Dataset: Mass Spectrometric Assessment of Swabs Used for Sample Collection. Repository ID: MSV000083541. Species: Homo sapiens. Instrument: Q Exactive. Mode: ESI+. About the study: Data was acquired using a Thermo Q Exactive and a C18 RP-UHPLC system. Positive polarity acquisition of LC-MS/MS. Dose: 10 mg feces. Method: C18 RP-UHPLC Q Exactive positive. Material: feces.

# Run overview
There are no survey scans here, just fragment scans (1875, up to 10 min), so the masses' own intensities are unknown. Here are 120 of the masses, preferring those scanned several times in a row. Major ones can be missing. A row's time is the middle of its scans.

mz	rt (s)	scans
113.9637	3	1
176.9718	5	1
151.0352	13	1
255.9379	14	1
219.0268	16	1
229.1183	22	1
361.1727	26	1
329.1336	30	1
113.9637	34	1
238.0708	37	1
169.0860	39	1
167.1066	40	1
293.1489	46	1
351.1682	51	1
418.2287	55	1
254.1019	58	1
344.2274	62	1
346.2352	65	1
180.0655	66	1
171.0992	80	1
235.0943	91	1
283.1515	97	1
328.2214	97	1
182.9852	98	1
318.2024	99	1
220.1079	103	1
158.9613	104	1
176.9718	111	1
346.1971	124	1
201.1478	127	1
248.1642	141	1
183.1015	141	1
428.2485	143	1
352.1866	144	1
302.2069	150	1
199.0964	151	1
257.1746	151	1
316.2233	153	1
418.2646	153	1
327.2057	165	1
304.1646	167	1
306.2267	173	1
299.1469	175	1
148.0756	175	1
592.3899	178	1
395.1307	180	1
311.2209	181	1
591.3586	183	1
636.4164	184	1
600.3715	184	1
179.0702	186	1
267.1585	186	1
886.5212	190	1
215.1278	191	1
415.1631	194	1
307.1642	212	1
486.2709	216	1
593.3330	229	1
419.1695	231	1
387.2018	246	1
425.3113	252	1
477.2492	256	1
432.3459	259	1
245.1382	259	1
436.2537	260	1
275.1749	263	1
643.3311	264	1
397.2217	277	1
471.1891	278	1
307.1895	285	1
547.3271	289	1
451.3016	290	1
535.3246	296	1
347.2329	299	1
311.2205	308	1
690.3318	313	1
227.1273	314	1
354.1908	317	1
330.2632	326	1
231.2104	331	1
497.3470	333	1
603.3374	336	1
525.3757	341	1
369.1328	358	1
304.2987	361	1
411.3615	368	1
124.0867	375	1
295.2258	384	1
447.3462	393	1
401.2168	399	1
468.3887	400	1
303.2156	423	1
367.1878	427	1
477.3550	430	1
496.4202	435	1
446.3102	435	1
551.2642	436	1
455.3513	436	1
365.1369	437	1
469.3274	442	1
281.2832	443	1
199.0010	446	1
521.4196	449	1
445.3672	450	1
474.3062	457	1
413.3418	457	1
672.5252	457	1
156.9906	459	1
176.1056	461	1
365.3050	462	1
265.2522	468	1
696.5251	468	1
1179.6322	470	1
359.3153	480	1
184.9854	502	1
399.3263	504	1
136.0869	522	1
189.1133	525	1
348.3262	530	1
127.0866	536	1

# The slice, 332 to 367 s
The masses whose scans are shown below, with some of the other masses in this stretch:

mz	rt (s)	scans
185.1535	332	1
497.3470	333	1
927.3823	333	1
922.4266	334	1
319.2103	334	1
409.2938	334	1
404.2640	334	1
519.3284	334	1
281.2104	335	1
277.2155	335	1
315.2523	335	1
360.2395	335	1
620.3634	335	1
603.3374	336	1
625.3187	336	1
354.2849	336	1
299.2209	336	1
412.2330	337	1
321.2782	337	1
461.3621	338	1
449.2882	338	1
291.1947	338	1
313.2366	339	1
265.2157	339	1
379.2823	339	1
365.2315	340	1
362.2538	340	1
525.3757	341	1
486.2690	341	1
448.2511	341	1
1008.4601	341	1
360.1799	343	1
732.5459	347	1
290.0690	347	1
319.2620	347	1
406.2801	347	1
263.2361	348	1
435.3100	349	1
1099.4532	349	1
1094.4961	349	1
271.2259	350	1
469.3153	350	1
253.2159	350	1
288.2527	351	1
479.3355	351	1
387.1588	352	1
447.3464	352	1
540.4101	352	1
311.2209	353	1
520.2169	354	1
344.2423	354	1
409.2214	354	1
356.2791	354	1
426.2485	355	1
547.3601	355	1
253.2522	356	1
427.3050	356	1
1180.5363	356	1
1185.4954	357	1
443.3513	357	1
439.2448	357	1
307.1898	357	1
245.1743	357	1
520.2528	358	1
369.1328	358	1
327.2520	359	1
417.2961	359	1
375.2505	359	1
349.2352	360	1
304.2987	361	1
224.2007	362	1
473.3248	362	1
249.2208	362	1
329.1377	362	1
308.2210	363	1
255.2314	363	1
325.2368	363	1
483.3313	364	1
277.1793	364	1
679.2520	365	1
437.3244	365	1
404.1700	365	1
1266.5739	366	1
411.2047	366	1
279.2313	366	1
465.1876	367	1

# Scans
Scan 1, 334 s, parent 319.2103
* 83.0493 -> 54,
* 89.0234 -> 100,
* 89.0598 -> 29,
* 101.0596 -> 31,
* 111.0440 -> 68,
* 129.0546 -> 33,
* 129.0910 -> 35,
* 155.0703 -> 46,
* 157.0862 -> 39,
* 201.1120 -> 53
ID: Low-mass fragments fit 157.0862 C8H13O3+, 89.0598 C4H9O2+, 89.0234 C3H5O3+, 83.0493 C5H7O+. Commonly read as 89.0598 (polyethylene glycol unit), though other structures fit.

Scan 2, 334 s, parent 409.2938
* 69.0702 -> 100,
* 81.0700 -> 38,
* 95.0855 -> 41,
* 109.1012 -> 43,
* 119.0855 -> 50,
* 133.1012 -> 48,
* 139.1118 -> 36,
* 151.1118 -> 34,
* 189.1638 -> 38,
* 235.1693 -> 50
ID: Best ion formula, uncertain: C24H41O5+. Confidence 0.59.
Peak formulas, by exact mass: m/z 235.1693 C15H23O2+ (C9H18O3 lost); m/z 189.1638 C14H21+; m/z 151.1118 C10H15O+; m/z 139.1118 C9H15O+; m/z 133.1012 C10H13+; m/z 119.0855 C9H11+; m/z 109.1012 C8H13+; m/z 95.0855 C7H11+; m/z 81.0700 C6H9+; m/z 69.0702 C5H9+

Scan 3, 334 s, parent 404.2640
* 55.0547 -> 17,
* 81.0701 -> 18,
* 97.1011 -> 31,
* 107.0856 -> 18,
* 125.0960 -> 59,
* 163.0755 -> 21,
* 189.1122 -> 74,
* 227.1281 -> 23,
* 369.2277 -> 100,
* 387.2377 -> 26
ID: C20H38NO7+; most likely C20H34O7 as [M+NH4]+. No structure assigned. Confidence 0.94.
Peak formulas, by exact mass: m/z 387.2377 C20H35O7+ (NH3 lost); m/z 369.2277 C20H33O6+ (H2O + NH3 lost); m/z 227.1281 C12H19O4+ (C8H19NO3 lost); m/z 189.1122 C9H17O4+; m/z 163.0755 C10H11O2+; m/z 125.0960 C8H13O+; m/z 107.0856 C8H11+; m/z 97.1011 C7H13+; m/z 81.0701 C6H9+; m/z 55.0547 C4H7+

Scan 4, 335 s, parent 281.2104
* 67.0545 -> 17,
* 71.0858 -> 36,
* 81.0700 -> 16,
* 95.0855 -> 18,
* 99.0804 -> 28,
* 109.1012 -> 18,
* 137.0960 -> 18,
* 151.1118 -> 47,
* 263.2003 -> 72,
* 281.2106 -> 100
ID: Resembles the [M+H-H2O]+ spectrum of FA 18:3;O2 (m/z 293.2111); the precursor differs by -C. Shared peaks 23, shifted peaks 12. Ion formula C17H29O3+. The scaffold is a hypothesis.
Peak formulas, by exact mass: m/z 281.2106 C17H29O3+ precursor; m/z 263.2003 C17H27O2+ (H2O lost); m/z 151.1118 C10H15O+ (C7H14O2 lost); m/z 137.0960 C9H13O+ (C8H16O2 lost); m/z 109.1012 C8H13+ (C9H16O3 lost); m/z 99.0804 C6H11O+ (C11H18O2 lost); m/z 95.0855 C7H11+ (C10H18O3 lost); m/z 81.0700 C6H9+; m/z 71.0858 C5H11+; m/z 67.0545 C5H7+

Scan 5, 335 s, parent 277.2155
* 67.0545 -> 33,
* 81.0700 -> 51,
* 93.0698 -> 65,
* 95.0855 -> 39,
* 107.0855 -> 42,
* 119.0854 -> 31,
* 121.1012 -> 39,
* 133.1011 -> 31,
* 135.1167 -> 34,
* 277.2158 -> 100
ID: The ion is C18H29O2+. Confidence 1.00.
Peak formulas, by exact mass: m/z 277.2158 C18H29O2+ precursor; m/z 135.1167 C10H15+ (C8H14O2 lost); m/z 133.1011 C10H13+ (C8H16O2 lost); m/z 121.1012 C9H13+ (C9H16O2 lost); m/z 119.0854 C9H11+ (C9H18O2 lost); m/z 107.0855 C8H11+ (C10H18O2 lost); m/z 95.0855 C7H11+ (C11H18O2 lost); m/z 93.0698 C7H9+ (C11H20O2 lost); m/z 81.0700 C6H9+ (C12H20O2 lost); m/z 67.0545 C5H7+

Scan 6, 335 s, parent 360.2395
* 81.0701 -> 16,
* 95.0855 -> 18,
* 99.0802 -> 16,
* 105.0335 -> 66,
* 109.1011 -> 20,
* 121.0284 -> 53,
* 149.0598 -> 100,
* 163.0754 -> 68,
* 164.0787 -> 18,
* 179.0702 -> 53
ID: The ion is C18H34NO6+. Confidence 0.95.
Peak formulas, by exact mass: m/z 179.0702 C10H11O3+; m/z 163.0754 C10H11O2+; m/z 149.0598 C9H9O2+; m/z 121.0284 C7H5O2+; m/z 109.1011 C8H13+; m/z 105.0335 C7H5O+; m/z 99.0802 C6H11O+; m/z 95.0855 C7H11+; m/z 81.0701 C6H9+

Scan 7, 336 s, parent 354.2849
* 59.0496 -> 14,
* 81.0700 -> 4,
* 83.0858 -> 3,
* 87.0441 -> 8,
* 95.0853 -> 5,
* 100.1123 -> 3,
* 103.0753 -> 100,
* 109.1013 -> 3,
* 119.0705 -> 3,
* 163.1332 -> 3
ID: C17H40NO6+; most likely C17H36O6 as [M+NH4]+. No structure assigned. Confidence 0.91.
Candidates for C17H36O6 [M+NH4]+, with the chance of each: 0.30 CCCCOCCOCCOCOCCOCCOCCCC; 0.70 not listed
Peak formulas, by exact mass: m/z 103.0753 C5H11O2+; m/z 95.0853 C7H11+; m/z 87.0441 C4H7O2+; m/z 81.0700 C6H9+; m/z 59.0496 C3H7O+

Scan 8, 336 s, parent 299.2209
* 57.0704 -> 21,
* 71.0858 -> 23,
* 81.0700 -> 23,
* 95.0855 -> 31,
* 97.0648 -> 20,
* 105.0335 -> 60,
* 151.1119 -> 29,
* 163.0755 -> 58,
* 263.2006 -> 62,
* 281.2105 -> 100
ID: C17H31O4+; most likely C17H30O4 as [M+H]+. No structure assigned. Confidence 0.86.
Peak formulas, by exact mass: m/z 281.2105 C17H29O3+ (H2O lost); m/z 263.2006 C17H27O2+ (2 H2O lost); m/z 163.0755 C10H11O2+; m/z 151.1119 C10H15O+ (C7H16O3 lost); m/z 105.0335 C7H5O+; m/z 97.0648 C6H9O+; m/z 95.0855 C7H11+; m/z 81.0700 C6H9+; m/z 71.0858 C5H11+; m/z 57.0704 C4H9+

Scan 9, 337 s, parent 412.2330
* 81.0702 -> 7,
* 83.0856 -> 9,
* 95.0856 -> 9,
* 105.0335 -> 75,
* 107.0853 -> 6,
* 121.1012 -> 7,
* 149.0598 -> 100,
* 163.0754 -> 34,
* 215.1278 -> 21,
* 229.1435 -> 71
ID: C21H34NO7+; most likely C21H30O7 as [M+NH4]+. No structure assigned. Confidence 0.93. Likely class: Benzene and substituted derivatives.
Candidates for C21H30O7 [M+NH4]+, with the chance of each: 0.12 O=C(O)CCCCCCCCC(=O)OCCOCCOC(=O)c1ccccc1 (in silico); 0.88 not listed
Peak formulas, by exact mass: m/z 229.1435 C12H21O4+ (C9H13NO3 lost); m/z 215.1278 C11H19O4+ (C10H15NO3 lost); m/z 163.0754 C10H11O2+; m/z 149.0598 C9H9O2+; m/z 121.1012 C9H13+; m/z 107.0853 C8H11+; m/z 105.0335 C7H5O+; m/z 95.0856 C7H11+; m/z 83.0856 C6H11+; m/z 81.0702 C6H9+

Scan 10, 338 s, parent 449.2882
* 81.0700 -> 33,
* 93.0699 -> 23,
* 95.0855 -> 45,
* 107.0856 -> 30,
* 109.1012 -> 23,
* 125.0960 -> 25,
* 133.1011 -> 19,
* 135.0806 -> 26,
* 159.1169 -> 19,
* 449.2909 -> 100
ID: C26H41O6+ fits the precursor's mass; [M+H]+ of C26H40O6. Structure not assigned.
Peak formulas, by exact mass: m/z 449.2909 C26H41O6+ precursor; m/z 159.1169 C12H15+; m/z 135.0806 C9H11O+; m/z 133.1011 C10H13+; m/z 125.0960 C8H13O+; m/z 109.1012 C8H13+; m/z 107.0856 C8H11+; m/z 95.0855 C7H11+; m/z 93.0699 C7H9+; m/z 81.0700 C6H9+

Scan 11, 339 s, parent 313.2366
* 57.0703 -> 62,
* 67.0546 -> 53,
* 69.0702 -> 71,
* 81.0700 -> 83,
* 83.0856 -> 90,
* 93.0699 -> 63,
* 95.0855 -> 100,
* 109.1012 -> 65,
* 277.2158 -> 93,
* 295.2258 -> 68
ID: Level 3: related to FA 18:2;O, with +O (+15.9949 Da). (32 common, 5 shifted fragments) Ion C18H33O4+, neutral C18H32O4. Suggests an extra oxygen (hydroxylated or oxidized form). The link is tentative.
Peak formulas, by exact mass: m/z 295.2258 C18H31O3+ (H2O lost); m/z 277.2158 C18H29O2+ (2 H2O lost); m/z 109.1012 C8H13+; m/z 95.0855 C7H11+; m/z 93.0699 C7H9+; m/z 83.0856 C6H11+; m/z 81.0700 C6H9+; m/z 69.0702 C5H9+; m/z 67.0546 C5H7+; m/z 57.0703 C4H9+

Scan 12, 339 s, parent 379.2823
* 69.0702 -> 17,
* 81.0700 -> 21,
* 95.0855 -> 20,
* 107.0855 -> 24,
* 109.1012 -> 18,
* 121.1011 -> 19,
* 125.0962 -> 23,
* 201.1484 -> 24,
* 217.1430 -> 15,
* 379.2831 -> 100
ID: C23H39O4+ fits the precursor's mass; [M+H]+ of C23H38O4. Structure not assigned.
Peak formulas, by exact mass: m/z 379.2831 C23H39O4+ precursor; m/z 217.1430 C11H21O4+ (C12H18 lost); m/z 201.1484 C11H21O3+ (C12H18O lost); m/z 125.0962 C8H13O+; m/z 121.1011 C9H13+; m/z 109.1012 C8H13+; m/z 107.0855 C8H11+; m/z 95.0855 C7H11+; m/z 81.0700 C6H9+; m/z 69.0702 C5H9+

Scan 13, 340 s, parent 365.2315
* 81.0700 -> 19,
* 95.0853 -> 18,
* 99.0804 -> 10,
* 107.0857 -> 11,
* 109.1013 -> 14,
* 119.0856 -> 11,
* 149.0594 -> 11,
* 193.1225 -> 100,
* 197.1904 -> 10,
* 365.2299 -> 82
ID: The ion is C21H33O5+. Confidence 0.95.
Peak formulas, by exact mass: m/z 365.2299 C21H33O5+ precursor; m/z 197.1904 C13H25O+ (C8H8O4 lost); m/z 193.1225 C12H17O2+ (C9H16O3 lost); m/z 149.0594 C9H9O2+; m/z 119.0856 C9H11+; m/z 109.1013 C8H13+; m/z 107.0857 C8H11+; m/z 99.0804 C6H11O+; m/z 95.0853 C7H11+; m/z 81.0700 C6H9+

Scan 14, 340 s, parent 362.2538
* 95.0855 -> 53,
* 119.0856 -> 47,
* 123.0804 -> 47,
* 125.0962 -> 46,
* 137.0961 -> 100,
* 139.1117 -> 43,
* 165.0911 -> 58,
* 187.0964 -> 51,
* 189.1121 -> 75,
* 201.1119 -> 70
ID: C18H36NO6+; most likely C18H32O6 as [M+NH4]+. No structure assigned. Confidence 0.99.
Peak formulas, by exact mass: m/z 201.1119 C10H17O4+ (C8H19NO2 lost); m/z 189.1121 C9H17O4+ (C9H19NO2 lost); m/z 187.0964 C9H15O4+ (C9H21NO2 lost); m/z 165.0911 C10H13O2+; m/z 139.1117 C9H15O+; m/z 137.0961 C9H13O+; m/z 125.0962 C8H13O+; m/z 123.0804 C8H11O+; m/z 119.0856 C9H11+; m/z 95.0855 C7H11+

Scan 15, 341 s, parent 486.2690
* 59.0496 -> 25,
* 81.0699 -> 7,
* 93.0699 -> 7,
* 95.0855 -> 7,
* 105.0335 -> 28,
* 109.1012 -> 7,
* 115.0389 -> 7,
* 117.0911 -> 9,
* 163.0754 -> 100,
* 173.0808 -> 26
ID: C24H40NO9+; most likely C24H36O9 as [M+NH4]+. No structure assigned. Confidence 0.91.
Peak formulas, by exact mass: m/z 173.0808 C8H13O4+; m/z 163.0754 C10H11O2+; m/z 117.0911 C6H13O2+; m/z 115.0389 C5H7O3+; m/z 109.1012 C8H13+; m/z 105.0335 C7H5O+; m/z 95.0855 C7H11+; m/z 93.0699 C7H9+; m/z 81.0699 C6H9+; m/z 59.0496 C3H7O+

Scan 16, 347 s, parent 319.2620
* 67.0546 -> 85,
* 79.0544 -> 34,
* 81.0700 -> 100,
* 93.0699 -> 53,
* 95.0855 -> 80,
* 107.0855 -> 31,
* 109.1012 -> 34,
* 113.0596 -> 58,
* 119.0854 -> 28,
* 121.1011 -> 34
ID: The ion is C21H35O2+. Confidence 1.00.
Peak formulas, by exact mass: m/z 121.1011 C9H13+ (C12H22O2 lost); m/z 119.0854 C9H11+; m/z 113.0596 C6H9O2+; m/z 109.1012 C8H13+; m/z 107.0855 C8H11+; m/z 95.0855 C7H11+; m/z 93.0699 C7H9+; m/z 81.0700 C6H9+; m/z 79.0544 C6H7+; m/z 67.0546 C5H7+

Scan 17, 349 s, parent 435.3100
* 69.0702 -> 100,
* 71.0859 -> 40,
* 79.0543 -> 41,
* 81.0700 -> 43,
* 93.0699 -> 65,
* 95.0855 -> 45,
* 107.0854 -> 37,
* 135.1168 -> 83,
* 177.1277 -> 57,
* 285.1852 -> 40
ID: The ion is C26H43O5+. Confidence 0.92.
Peak formulas, by exact mass: m/z 177.1277 C12H17O+; m/z 135.1168 C10H15+; m/z 107.0854 C8H11+; m/z 95.0855 C7H11+; m/z 93.0699 C7H9+; m/z 81.0700 C6H9+; m/z 79.0543 C6H7+; m/z 71.0859 C5H11+; m/z 69.0702 C5H9+

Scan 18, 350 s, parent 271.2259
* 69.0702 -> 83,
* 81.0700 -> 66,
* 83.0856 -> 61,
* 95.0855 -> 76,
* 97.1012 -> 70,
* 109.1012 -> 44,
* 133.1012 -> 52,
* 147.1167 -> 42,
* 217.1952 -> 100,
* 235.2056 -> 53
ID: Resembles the [M+H]+ spectrum of Nephrosteranic acid (CCCCCCCCCCCC1OC(=O)C(C)C1C(=O)O, m/z 299.2217); the precursor differs by -CO. (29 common, 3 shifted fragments) Formula C16H30O3, [M+H]+. The formula is firmer than the structure.
Peak formulas, by exact mass: m/z 235.2056 C16H27O+ (2 H2O lost); m/z 217.1952 C16H25+ (3 H2O lost); m/z 147.1167 C11H15+; m/z 133.1012 C10H13+; m/z 109.1012 C8H13+ (C8H18O3 lost); m/z 97.1012 C7H13+ (C9H18O3 lost); m/z 95.0855 C7H11+ (C9H20O3 lost); m/z 83.0856 C6H11+ (C10H20O3 lost); m/z 81.0700 C6H9+ (C10H22O3 lost); m/z 69.0702 C5H9+

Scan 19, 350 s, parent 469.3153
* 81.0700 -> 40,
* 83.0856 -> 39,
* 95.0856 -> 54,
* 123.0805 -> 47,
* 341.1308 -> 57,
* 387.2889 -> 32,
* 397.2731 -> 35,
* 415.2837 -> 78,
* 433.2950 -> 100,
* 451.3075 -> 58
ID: Formula only (level 4): ion C26H45O7+; adduct uncertain.
Peak formulas, by exact mass: m/z 451.3075 C26H43O6+ (H2O lost); m/z 433.2950 C26H41O5+ (2 H2O lost); m/z 415.2837 C26H39O4+ (3 H2O lost); m/z 397.2731 C26H37O3+; m/z 387.2889 C25H39O3+; m/z 123.0805 C8H11O+; m/z 95.0856 C7H11+; m/z 83.0856 C6H11+; m/z 81.0700 C6H9+

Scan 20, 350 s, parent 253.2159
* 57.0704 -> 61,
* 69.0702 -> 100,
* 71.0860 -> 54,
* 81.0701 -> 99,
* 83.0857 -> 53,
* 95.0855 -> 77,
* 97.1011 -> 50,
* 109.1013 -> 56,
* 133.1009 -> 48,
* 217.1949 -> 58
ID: Appears at about the same time as scan 18, and together they fit one molecule, C16H30O3, as [M+H]+ there and [M+H-H2O]+ here. That would make the ion C16H29O2+.
Peak formulas, by exact mass: m/z 217.1949 C16H25+ (2 H2O lost); m/z 133.1009 C10H13+; m/z 109.1013 C8H13+ (C8H16O2 lost); m/z 97.1011 C7H13+ (C9H16O2 lost); m/z 95.0855 C7H11+ (C9H18O2 lost); m/z 83.0857 C6H11+ (C10H18O2 lost); m/z 81.0701 C6H9+ (C10H20O2 lost); m/z 71.0860 C5H11+ (C11H18O2 lost); m/z 69.0702 C5H9+ (C11H20O2 lost); m/z 57.0704 C4H9+ (C12H20O2 lost)

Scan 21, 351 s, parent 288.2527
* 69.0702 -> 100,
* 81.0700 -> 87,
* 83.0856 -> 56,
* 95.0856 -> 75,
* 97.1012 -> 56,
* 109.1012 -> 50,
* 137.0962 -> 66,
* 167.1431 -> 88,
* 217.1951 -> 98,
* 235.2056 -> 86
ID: Comes out with scan 18, and the two masses fit one molecule, C16H30O3, as [M+H]+ there and [M+NH4]+ here. The ion is then C16H34NO3+.
Peak formulas, by exact mass: m/z 235.2056 C16H27O+ (2 H2O + NH3 lost); m/z 217.1951 C16H25+; m/z 137.0962 C9H13O+; m/z 109.1012 C8H13+; m/z 97.1012 C7H13+ (C9H21NO3 lost); m/z 95.0856 C7H11+; m/z 83.0856 C6H11+; m/z 81.0700 C6H9+; m/z 69.0702 C5H9+

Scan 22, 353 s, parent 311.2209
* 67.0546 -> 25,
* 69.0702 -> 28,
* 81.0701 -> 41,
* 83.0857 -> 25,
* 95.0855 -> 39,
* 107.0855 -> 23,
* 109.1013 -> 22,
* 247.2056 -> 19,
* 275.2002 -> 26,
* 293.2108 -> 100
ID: The ion is C18H31O4+. Confidence 1.00.
Peak formulas, by exact mass: m/z 293.2108 C18H29O3+ (H2O lost); m/z 275.2002 C18H27O2+ (2 H2O lost); m/z 247.2056 C17H27O+ (CH2O2 + H2O lost); m/z 109.1013 C8H13+; m/z 107.0855 C8H11+; m/z 95.0855 C7H11+; m/z 83.0857 C6H11+; m/z 81.0701 C6H9+; m/z 69.0702 C5H9+; m/z 67.0546 C5H7+

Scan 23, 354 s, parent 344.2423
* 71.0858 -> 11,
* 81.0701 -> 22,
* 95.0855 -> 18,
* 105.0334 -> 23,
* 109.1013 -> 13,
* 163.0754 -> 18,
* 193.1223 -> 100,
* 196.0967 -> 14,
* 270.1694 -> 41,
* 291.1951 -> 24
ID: Best ion formula, uncertain: C18H34NO5+. Confidence 0.57.
Peak formulas, by exact mass: m/z 291.1951 C18H27O3+ (2 H2O + NH3 lost); m/z 270.1694 C14H24NO4+ (C4H10O lost); m/z 163.0754 C10H11O2+; m/z 109.1013 C8H13+; m/z 105.0334 C7H5O+; m/z 95.0855 C7H11+; m/z 81.0701 C6H9+; m/z 71.0858 C5H11+

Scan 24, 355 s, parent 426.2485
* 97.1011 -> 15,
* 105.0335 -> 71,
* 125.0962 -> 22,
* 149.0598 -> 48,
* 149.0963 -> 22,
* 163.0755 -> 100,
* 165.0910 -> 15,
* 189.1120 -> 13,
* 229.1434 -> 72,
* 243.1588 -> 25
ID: C22H36NO7+; most likely C22H32O7 as [M+NH4]+. No structure assigned. Confidence 0.82.
Peak formulas, by exact mass: m/z 243.1588 C13H23O4+ (C9H13NO3 lost); m/z 229.1434 C12H21O4+ (C10H15NO3 lost); m/z 189.1120 C9H17O4+; m/z 165.0910 C10H13O2+; m/z 163.0755 C10H11O2+; m/z 149.0963 C10H13O+; m/z 149.0598 C9H9O2+; m/z 125.0962 C8H13O+; m/z 105.0335 C7H5O+; m/z 97.1011 C7H13+

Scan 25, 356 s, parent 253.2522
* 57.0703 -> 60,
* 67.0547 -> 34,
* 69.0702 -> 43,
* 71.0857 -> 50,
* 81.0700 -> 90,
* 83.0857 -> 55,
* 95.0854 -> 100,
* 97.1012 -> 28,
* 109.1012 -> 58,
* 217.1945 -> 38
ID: The ion is C17H33O+. A better scan would help confirm this. Confidence 0.96.
Peak formulas, by exact mass: m/z 109.1012 C8H13+ (C9H20O lost); m/z 97.1012 C7H13+ (C10H20O lost); m/z 95.0854 C7H11+ (C10H22O lost); m/z 83.0857 C6H11+ (C11H22O lost); m/z 81.0700 C6H9+ (C11H24O lost); m/z 71.0857 C5H11+ (C12H22O lost); m/z 69.0702 C5H9+ (C12H24O lost); m/z 67.0547 C5H7+ (C12H26O lost); m/z 57.0703 C4H9+ (C13H24O lost)

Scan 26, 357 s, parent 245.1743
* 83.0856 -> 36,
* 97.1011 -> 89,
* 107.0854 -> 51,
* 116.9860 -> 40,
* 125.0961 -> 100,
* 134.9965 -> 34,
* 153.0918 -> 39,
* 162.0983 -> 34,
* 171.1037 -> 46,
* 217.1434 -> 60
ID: [M+H]+ of C13H24O4, probably Diethyl azelate, CCOC(=O)CCCCCCCC(=O)OCC. Confidence 0.75.
Candidates for C13H24O4 [M+H]+, with the chance of each: 0.75 Diethyl azelate, CCOC(=O)CCCCCCCC(=O)OCC; 0.25 not listed
Peak formulas, by exact mass: m/z 217.1434 C11H21O4+ (C2H4 lost); m/z 125.0961 C8H13O+ (C5H12O3 lost); m/z 107.0854 C8H11+; m/z 97.1011 C7H13+ (C6H12O4 lost); m/z 83.0856 C6H11+ (C7H14O4 lost)

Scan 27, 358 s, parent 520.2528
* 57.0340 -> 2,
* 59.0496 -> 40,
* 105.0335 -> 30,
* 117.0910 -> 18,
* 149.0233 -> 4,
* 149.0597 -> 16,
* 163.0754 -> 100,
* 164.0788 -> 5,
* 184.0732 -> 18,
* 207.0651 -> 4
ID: C27H38NO9+; most likely C27H34O9 as [M+NH4]+. No structure assigned. Confidence 0.95.
Peak formulas, by exact mass: m/z 207.0651 C11H11O4+; m/z 163.0754 C10H11O2+; m/z 149.0597 C9H9O2+; m/z 149.0233 C8H5O3+; m/z 117.0910 C6H13O2+; m/z 105.0335 C7H5O+; m/z 59.0496 C3H7O+

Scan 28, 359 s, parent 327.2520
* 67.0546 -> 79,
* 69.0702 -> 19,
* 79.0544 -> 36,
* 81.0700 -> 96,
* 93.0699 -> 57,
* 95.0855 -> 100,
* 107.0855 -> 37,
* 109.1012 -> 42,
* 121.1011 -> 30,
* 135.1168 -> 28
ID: C19H35O4+; most likely C19H34O4 as [M+H]+. No structure assigned. Confidence 0.81.
Peak formulas, by exact mass: m/z 135.1168 C10H15+ (C9H20O4 lost); m/z 121.1011 C9H13+; m/z 109.1012 C8H13+; m/z 107.0855 C8H11+; m/z 95.0855 C7H11+; m/z 93.0699 C7H9+; m/z 81.0700 C6H9+; m/z 79.0544 C6H7+; m/z 69.0702 C5H9+; m/z 67.0546 C5H7+

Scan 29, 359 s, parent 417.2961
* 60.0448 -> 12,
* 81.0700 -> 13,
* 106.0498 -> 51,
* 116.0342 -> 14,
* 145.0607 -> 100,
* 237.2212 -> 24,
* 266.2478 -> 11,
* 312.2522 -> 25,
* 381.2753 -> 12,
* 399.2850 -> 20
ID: C21H41N2O6+; most likely C21H40N2O6 as [M+H]+. No structure assigned. Confidence 0.99. Likely class: Carboxylic acids and derivatives.
Candidates for C21H40N2O6 [M+H]+, with the chance of each: 0.15 CCCCCCCCCCCCCC(O)CC(=O)NCC(=O)NC(CO)C(=O)O (in silico); 0.06 CC(C)CCCCCCCCCCC(O)CC(=O)NCC(=O)NC(CO)C(=O)O (in silico); 0.79 not listed
Peak formulas, by exact mass: m/z 399.2850 C21H39N2O5+ (H2O lost); m/z 381.2753 C21H37N2O4+ (2 H2O lost); m/z 312.2522 C18H34NO3+ (C3H7NO3 lost); m/z 266.2478 C17H32NO+ (C4H9NO5 lost); m/z 237.2212 C16H29O+ (C5H12N2O5 lost); m/z 145.0607 C5H9N2O3+; m/z 116.0342 C4H6NO3+; m/z 106.0498 C3H8NO3+; m/z 81.0700 C6H9+; m/z 60.0448 C2H6NO+

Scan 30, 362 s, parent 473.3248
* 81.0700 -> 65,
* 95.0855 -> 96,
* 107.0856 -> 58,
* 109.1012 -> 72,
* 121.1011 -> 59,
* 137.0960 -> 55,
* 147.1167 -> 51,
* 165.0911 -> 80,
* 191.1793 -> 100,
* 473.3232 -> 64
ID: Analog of 11-Keto-beta-boswellic acid (CC1CCC2(C)CCC3(C)C(=C2C1C)CC(=O)C1C2(C)CCC(O)C(C)(C(=O)O)C2CCC13C); mass difference +1.9793, +O -CH2. 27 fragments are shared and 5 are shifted. Ion C29H45O5+, neutral C29H44O5. Treat the relationship as a lead only.
Peak formulas, by exact mass: m/z 473.3232 C29H45O5+ precursor; m/z 191.1793 C14H23+; m/z 165.0911 C10H13O2+; m/z 147.1167 C11H15+; m/z 137.0960 C9H13O+; m/z 121.1011 C9H13+; m/z 109.1012 C8H13+; m/z 107.0856 C8H11+; m/z 95.0855 C7H11+; m/z 81.0700 C6H9+

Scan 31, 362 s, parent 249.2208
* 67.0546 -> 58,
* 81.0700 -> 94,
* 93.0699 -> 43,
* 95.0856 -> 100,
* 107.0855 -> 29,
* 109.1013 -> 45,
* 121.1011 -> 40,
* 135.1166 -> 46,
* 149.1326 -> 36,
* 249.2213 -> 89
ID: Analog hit: FA 18:2 | [M+H-H2O]+ | delta -14.0157 | -CH2. 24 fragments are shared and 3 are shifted. Ion formula C17H29O+. The formula is firmer than the structure.
Peak formulas, by exact mass: m/z 249.2213 C17H29O+ precursor; m/z 149.1326 C11H17+ (C6H12O lost); m/z 135.1166 C10H15+ (C7H14O lost); m/z 121.1011 C9H13+ (C8H16O lost); m/z 109.1013 C8H13+ (C9H16O lost); m/z 107.0855 C8H11+ (C9H18O lost); m/z 95.0856 C7H11+ (C10H18O lost); m/z 93.0699 C7H9+ (C10H20O lost); m/z 81.0700 C6H9+ (C11H20O lost); m/z 67.0546 C5H7+ (C12H22O lost)

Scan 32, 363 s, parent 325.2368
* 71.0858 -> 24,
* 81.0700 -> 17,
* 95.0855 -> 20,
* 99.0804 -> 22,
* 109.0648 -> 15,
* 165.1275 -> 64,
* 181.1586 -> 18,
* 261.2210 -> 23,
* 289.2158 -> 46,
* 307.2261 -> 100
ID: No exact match. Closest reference: FA 18:2;O ([M+H]+ 297.2424), shifted by +27.9949 (+CO). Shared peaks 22, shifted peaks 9. Ion C19H33O4+, neutral C19H32O4. The formula is firmer than the structure.
Peak formulas, by exact mass: m/z 307.2261 C19H31O3+ (H2O lost); m/z 289.2158 C19H29O2+ (2 H2O lost); m/z 261.2210 C18H29O+ (CH2O2 + H2O lost); m/z 181.1586 C12H21O+ (C7H12O3 lost); m/z 165.1275 C11H17O+ (C8H16O3 lost); m/z 109.0648 C7H9O+; m/z 99.0804 C6H11O+; m/z 95.0855 C7H11+; m/z 81.0700 C6H9+

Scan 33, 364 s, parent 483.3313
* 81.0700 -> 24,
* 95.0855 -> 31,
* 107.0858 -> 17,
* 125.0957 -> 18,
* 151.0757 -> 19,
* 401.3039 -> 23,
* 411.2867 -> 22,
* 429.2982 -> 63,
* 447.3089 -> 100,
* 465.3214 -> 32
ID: The ion is C27H47O7+. Confidence 0.98.
Peak formulas, by exact mass: m/z 465.3214 C27H45O6+ (H2O lost); m/z 447.3089 C27H43O5+ (2 H2O lost); m/z 429.2982 C27H41O4+ (3 H2O lost); m/z 401.3039 C26H41O3+; m/z 151.0757 C9H11O2+; m/z 125.0957 C8H13O+; m/z 107.0858 C8H11+; m/z 95.0855 C7H11+; m/z 81.0700 C6H9+

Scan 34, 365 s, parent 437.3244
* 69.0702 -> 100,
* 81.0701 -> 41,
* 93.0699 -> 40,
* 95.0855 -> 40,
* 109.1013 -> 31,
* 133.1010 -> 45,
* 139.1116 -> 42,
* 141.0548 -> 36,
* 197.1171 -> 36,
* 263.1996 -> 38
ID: Best ion formula, uncertain: C26H45O5+. Confidence 0.81.
Peak formulas, by exact mass: m/z 263.1996 C17H27O2+ (C9H18O3 lost); m/z 197.1171 C11H17O3+; m/z 141.0548 C7H9O3+; m/z 139.1116 C9H15O+; m/z 133.1010 C10H13+; m/z 109.1013 C8H13+; m/z 95.0855 C7H11+; m/z 93.0699 C7H9+; m/z 81.0701 C6H9+; m/z 69.0702 C5H9+

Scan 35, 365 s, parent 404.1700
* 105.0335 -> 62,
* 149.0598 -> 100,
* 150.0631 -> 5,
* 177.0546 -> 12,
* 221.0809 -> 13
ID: C21H26NO7+; most likely C21H22O7 as [M+NH4]+. No structure assigned. Confidence 0.96.
Candidates for C21H22O7 [M+NH4]+, with the chance of each: 0.44 O=C(OCCOCCOCCOC(=O)c1ccccc1)C(=O)c1ccccc1; 0.08 CC(OC(=O)c1ccccc1)C(=O)OCCOCCOC(=O)c1ccccc1 (in silico); 0.48 not listed
Peak formulas, by exact mass: m/z 221.0809 C12H13O4+ (C9H13NO3 lost); m/z 177.0546 C10H9O3+; m/z 149.0598 C9H9O2+; m/z 105.0335 C7H5O+

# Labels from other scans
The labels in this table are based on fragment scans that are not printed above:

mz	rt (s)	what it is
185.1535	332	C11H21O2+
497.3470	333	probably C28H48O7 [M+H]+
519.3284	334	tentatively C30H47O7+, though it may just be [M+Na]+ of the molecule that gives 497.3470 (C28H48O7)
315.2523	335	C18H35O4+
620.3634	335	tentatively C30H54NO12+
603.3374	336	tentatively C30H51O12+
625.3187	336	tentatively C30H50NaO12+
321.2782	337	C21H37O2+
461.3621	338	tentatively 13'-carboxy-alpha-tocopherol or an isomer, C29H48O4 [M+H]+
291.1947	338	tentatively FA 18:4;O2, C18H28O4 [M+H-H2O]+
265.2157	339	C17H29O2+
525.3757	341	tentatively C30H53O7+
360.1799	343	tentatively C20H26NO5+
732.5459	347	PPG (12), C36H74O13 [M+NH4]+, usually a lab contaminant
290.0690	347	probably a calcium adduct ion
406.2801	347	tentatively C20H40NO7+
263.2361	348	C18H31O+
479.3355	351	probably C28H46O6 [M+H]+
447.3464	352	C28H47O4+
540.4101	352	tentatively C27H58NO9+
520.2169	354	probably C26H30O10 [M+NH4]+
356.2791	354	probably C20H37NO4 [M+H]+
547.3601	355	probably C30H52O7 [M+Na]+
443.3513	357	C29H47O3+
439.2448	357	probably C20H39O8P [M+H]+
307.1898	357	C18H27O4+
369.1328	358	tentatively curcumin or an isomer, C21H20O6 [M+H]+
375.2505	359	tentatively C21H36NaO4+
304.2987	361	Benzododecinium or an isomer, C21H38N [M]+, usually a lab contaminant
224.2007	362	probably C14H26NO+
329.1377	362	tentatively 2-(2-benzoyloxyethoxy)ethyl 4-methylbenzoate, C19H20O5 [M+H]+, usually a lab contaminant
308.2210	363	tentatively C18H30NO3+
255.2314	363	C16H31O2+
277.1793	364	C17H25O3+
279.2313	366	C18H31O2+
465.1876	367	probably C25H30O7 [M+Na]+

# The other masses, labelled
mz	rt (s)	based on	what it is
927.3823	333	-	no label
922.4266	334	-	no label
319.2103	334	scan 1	no label
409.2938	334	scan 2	tentatively C24H41O5+
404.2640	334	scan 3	probably C20H34O7 [M+NH4]+
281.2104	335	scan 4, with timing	probably [M+H-H2O]+ of the molecule that gives 299.2209 (C17H30O4)
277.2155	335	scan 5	C18H29O2+
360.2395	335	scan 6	C18H34NO6+
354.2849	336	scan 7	probably C17H36O6 [M+NH4]+
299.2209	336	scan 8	probably C17H30O4 [M+H]+
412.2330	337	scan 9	probably C21H30O7 [M+NH4]+
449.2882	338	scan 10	probably C26H40O6 [M+H]+
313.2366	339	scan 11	C18H33O4+
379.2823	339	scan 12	probably C23H38O4 [M+H]+
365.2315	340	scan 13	C21H33O5+
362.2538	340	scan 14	probably C18H32O6 [M+NH4]+
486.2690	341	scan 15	probably C24H36O9 [M+NH4]+
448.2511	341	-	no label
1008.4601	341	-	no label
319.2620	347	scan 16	C21H35O2+
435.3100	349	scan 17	C26H43O5+
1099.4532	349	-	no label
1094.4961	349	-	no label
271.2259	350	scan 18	probably C16H30O3 [M+H]+
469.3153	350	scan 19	C26H45O7+
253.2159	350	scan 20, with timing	probably [M+H-H2O]+ of the molecule that gives 271.2259 (C16H30O3)
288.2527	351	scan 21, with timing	probably [M+NH4]+ of the molecule that gives 271.2259 (C16H30O3)
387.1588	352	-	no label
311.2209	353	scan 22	C18H31O4+
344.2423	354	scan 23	tentatively C18H34NO5+
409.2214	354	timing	probably [M+H]+ of the molecule that gives 426.2485 (C22H32O7)
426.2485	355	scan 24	probably C22H32O7 [M+NH4]+
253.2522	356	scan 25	probably C17H33O+
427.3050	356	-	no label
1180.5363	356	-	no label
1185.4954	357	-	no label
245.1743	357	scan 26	likely Diethyl azelate, C13H24O4 [M+H]+, usually a lab contaminant
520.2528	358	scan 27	probably C27H34O9 [M+NH4]+
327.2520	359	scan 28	probably C19H34O4 [M+H]+
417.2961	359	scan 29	probably C21H40N2O6 [M+H]+
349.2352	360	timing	probably [M+Na]+ of the molecule that gives 327.2520 (C19H34O4)
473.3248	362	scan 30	C29H45O5+
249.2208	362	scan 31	C17H29O+
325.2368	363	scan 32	probably C19H32O4 [M+H]+
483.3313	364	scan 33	C27H47O7+
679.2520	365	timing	probably [2M+Na]+ of the molecule that gives 329.1377 (tentatively 2-(2-benzoyloxyethoxy)ethyl 4-methylbenzoate), usually a lab contaminant
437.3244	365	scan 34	tentatively C26H45O5+
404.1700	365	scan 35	probably C21H22O7 [M+NH4]+
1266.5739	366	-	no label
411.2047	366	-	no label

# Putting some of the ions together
- At 336 s, 2 masses probably come from one molecule, C17H30O4: 299.2209 [M+H]+ and 281.2104 [M+H-H2O]+.
- At 350 s, 3 masses probably come from one molecule, C16H30O3: 271.2259 [M+H]+, 288.2527 [M+NH4]+ and 253.2159 [M+H-H2O]+.
- At 355 s, 2 masses probably come from one molecule, C22H32O7: 426.2485 [M+NH4]+ and 409.2214 [M+H]+.
- At 359 s, 2 masses probably come from one molecule, C19H34O4: 327.2520 [M+H]+ and 349.2352 [M+Na]+.
- At 362 s, 2 masses probably come from one molecule, tentatively 2-(2-benzoyloxyethoxy)ethyl 4-methylbenzoate (C19H20O5), usually a lab contaminant: 329.1377 [M+H]+ and 679.2520 [2M+Na]+.